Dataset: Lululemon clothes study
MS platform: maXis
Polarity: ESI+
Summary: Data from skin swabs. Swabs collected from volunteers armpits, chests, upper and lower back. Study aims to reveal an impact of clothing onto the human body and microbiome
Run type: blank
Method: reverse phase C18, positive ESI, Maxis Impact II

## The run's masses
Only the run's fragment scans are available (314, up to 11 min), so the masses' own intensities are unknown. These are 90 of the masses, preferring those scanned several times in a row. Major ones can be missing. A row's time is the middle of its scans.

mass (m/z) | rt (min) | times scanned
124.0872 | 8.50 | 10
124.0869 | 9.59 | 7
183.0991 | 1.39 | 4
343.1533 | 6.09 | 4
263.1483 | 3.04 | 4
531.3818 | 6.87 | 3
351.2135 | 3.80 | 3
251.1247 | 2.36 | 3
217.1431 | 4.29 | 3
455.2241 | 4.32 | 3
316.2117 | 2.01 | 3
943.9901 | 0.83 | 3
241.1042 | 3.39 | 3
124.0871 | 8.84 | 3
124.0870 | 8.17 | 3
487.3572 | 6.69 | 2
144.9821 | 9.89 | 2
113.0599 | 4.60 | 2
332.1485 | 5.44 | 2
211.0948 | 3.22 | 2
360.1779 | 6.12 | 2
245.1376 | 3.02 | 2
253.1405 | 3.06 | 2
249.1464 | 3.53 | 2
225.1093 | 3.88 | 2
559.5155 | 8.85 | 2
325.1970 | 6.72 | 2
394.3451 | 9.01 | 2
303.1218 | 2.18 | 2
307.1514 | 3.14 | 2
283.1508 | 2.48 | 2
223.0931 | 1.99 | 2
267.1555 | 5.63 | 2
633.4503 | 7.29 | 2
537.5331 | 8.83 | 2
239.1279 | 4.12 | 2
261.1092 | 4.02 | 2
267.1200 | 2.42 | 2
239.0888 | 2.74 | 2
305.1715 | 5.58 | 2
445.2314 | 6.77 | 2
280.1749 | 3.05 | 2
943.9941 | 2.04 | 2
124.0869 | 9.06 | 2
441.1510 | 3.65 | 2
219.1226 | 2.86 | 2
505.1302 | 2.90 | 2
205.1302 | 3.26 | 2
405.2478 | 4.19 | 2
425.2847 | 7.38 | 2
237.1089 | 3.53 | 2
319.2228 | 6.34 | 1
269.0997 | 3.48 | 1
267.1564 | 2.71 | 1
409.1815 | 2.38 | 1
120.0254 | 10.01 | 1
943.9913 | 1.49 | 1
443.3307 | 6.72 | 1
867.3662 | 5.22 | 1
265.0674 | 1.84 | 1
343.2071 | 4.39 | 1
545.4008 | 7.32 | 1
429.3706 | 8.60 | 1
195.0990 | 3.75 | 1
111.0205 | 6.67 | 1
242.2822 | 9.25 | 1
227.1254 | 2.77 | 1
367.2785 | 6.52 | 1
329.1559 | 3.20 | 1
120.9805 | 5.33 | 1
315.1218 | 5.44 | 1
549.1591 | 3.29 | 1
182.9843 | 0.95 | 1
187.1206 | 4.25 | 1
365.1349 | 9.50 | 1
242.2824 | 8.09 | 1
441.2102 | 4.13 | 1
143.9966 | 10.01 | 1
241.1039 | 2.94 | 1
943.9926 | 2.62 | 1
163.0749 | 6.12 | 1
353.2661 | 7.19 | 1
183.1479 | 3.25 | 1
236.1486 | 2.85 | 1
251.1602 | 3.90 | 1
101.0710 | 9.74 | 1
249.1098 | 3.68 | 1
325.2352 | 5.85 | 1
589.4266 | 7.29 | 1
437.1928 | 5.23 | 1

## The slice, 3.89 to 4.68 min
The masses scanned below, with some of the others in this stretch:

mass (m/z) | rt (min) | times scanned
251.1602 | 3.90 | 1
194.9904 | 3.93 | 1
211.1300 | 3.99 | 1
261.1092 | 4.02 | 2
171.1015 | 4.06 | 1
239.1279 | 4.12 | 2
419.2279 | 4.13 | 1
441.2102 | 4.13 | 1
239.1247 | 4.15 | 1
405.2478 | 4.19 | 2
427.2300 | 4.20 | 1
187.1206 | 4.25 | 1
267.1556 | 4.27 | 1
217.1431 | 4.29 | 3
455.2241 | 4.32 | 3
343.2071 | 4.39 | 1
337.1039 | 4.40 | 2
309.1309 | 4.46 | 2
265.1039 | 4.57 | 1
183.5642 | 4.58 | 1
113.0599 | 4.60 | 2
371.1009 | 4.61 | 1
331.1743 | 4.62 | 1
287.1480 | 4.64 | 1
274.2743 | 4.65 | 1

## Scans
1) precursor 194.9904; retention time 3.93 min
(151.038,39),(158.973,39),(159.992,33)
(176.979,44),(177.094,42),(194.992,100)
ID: Best ion formula, uncertain: C6H4NaO6+.

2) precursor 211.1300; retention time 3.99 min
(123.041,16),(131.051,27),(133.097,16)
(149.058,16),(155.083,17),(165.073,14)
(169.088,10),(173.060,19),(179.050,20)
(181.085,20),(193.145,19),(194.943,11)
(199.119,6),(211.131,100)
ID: Best ion formula, uncertain: C12H19O3+. This scan alone may not settle the call. Some main peaks are unassigned, so the spectrum may be mixed.

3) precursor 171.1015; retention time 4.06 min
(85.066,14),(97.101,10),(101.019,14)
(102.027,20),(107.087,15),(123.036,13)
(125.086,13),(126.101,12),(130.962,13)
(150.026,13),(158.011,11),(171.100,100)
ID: The ion is C9H15O3+. This scan alone may not settle the call.

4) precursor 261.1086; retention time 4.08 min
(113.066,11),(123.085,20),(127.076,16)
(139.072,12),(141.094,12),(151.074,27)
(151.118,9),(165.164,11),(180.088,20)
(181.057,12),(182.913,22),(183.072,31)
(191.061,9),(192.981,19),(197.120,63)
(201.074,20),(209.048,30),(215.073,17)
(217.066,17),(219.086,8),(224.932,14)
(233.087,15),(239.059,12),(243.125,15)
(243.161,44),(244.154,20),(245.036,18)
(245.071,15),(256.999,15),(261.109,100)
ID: Best ion formula, uncertain: C13H18NaO4+. Another ion of the same compound would help confirm this. Some main peaks are unassigned, so the spectrum may be mixed.

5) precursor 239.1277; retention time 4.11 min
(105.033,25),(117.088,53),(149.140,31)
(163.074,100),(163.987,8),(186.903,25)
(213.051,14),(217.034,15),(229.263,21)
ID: Best ion formula, uncertain: C13H19O4+. This scan alone may not settle the call. Some main peaks are unassigned, so the spectrum may be mixed.

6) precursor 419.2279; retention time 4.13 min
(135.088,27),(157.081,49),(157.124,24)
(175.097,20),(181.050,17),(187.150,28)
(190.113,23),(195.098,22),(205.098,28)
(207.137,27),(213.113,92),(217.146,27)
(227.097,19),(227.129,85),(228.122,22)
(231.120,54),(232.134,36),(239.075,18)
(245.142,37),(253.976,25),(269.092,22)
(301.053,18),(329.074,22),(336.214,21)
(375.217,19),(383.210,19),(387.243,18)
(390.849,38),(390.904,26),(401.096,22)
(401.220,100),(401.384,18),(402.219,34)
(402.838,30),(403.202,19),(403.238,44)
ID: Best ion formula, uncertain: C20H35O9+. This scan alone may not settle the call.

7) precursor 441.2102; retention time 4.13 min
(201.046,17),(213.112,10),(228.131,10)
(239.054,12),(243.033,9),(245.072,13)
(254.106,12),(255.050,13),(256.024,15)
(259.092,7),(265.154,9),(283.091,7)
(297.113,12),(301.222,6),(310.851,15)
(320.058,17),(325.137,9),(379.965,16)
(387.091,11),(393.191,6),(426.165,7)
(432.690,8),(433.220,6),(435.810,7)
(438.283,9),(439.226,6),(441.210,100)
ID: Best ion formula, uncertain: C20H34NaO9+. Another ion of the same compound would help confirm this.

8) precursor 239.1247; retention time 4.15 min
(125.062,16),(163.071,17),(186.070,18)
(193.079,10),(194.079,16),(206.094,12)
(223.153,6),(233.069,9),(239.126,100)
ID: The ion is C13H19O4+. This scan alone may not settle the call.

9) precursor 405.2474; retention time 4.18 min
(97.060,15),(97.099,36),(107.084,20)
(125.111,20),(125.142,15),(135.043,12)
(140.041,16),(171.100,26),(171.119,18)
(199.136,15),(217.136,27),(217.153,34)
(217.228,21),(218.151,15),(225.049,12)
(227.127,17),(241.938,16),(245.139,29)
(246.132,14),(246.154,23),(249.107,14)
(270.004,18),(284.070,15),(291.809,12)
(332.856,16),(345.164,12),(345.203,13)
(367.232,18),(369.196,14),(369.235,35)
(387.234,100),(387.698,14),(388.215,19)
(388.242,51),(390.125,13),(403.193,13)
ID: The ion is C20H37O8+. This scan alone may not settle the call. Some main peaks are unassigned, so the spectrum may be mixed.

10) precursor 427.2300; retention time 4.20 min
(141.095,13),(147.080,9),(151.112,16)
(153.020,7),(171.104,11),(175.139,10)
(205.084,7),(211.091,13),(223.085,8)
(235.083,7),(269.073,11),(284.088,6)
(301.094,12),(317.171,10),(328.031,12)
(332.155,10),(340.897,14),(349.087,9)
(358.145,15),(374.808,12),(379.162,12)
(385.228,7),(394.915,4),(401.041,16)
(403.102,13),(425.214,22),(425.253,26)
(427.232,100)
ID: Best ion formula, uncertain: C21H34F2NaO5+. Another ion of the same compound would help confirm this. Some main peaks are unassigned, so the spectrum may be mixed.

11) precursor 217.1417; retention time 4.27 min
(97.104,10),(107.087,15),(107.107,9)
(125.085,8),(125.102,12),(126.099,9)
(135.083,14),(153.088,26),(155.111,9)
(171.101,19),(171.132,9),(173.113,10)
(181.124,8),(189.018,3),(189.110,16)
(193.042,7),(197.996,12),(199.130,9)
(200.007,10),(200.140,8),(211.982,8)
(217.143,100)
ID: Best ion formula, uncertain: C11H21O4+.

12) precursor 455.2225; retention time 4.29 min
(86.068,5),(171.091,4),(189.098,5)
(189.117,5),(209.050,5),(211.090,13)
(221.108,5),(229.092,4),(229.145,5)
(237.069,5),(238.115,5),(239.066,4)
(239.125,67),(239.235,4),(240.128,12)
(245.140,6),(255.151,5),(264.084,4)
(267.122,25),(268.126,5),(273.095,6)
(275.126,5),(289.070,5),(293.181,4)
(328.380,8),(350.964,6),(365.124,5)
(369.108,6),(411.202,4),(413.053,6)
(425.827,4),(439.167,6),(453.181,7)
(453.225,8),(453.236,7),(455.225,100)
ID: Best ion formula, uncertain: C21H36NaO9+.
Assigned peaks:
  229.092 C7H17O8+
  229.145 C12H21O4+
  239.125 C11H20NaO4+
  239.235 C16H31O+
  245.140 C12H21O5+
  275.126 C14H20NaO4+
  455.225 precursor

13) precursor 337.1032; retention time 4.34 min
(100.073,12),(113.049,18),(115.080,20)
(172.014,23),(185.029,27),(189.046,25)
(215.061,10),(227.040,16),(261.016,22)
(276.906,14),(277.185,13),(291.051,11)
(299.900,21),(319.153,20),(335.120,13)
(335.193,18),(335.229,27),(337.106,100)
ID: Best ion formula, uncertain: C18H18NaO5+. Another ion of the same compound would help confirm this. Some main peaks are unassigned, so the spectrum may be mixed.

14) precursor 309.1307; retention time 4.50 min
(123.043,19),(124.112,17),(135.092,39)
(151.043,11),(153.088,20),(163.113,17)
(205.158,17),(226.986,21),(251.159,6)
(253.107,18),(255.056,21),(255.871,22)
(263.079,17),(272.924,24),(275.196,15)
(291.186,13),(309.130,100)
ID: Best ion formula, uncertain: C14H22NaO6+. Another ion of the same compound would help confirm this.

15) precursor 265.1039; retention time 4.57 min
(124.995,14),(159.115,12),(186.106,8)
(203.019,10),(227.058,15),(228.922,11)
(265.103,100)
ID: Best ion formula, uncertain: C12H18NaO5+. Another ion of the same compound would help confirm this.

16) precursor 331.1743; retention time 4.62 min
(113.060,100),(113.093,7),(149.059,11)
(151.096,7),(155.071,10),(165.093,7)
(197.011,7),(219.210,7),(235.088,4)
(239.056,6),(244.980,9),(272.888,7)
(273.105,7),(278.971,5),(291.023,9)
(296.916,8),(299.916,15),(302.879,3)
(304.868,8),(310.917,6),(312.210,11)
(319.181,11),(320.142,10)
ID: [M+H]+ of C16H26O7; best candidate, uncertain: Tetraethylene glycol dimethacrylate, C=C(C)C(=O)OCCOCCOCCOCCOC(=O)C(=C)C.
Assigned peaks:
  113.060 C6H9O2+
  149.059 C9H9O2+
  151.096 C6H15O4+
  155.071 C8H11O3+
  165.093 C10H13O2+
Candidates for C16H26O7 [M+H]+, with the chance of each:
  0.60 Tetraethylene glycol dimethacrylate, C=C(C)C(=O)OCCOCCOCCOCCOC(=O)C(=C)C
  0.40 other

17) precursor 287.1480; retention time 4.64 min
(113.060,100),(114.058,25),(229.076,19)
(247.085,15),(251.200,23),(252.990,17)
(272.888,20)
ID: Best ion formula, uncertain: C14H23O6+. Another ion of the same compound would help confirm this.

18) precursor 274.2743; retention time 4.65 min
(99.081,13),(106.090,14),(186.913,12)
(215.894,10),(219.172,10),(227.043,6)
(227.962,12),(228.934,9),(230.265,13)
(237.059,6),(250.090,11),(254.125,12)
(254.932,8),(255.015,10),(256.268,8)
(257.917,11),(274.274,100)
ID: Best ion formula, uncertain: C16H36NO2+. This scan alone may not settle the call.

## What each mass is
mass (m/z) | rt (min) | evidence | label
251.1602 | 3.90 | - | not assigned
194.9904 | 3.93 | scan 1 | tentatively C6H4NaO6+
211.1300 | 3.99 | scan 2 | tentatively C12H19O3+ (the spectrum may be mixed)
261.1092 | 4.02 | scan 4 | tentatively C13H18NaO4+ (the spectrum may be mixed)
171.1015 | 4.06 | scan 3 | probably C9H15O3+
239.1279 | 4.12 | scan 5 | tentatively C13H19O4+ (the spectrum may be mixed)
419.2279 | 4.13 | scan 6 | tentatively C20H35O9+
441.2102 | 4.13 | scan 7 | tentatively C20H34NaO9+
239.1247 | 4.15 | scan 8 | probably C13H19O4+
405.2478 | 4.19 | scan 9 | probably C20H37O8+ (the spectrum may be mixed)
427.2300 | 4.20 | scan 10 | tentatively C21H34F2NaO5+ (the spectrum may be mixed)
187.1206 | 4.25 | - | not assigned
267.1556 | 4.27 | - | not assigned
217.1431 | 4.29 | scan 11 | tentatively C11H21O4+
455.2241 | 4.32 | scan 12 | tentatively C21H36NaO9+
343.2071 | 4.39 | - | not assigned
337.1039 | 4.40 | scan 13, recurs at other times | tentatively C18H18NaO5+ (the spectrum may be mixed) (perhaps background, or a peak's tail)
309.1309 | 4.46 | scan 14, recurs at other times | tentatively C14H22NaO6+ (perhaps background, or a peak's tail)
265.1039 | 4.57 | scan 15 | tentatively C12H18NaO5+
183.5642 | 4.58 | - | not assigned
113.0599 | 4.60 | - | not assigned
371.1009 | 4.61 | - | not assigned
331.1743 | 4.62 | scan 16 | tentatively Tetraethylene glycol dimethacrylate, C16H26O7 [M+H]+, usually a lab contaminant
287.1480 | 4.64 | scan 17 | tentatively C14H23O6+
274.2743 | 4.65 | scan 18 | tentatively C16H36NO2+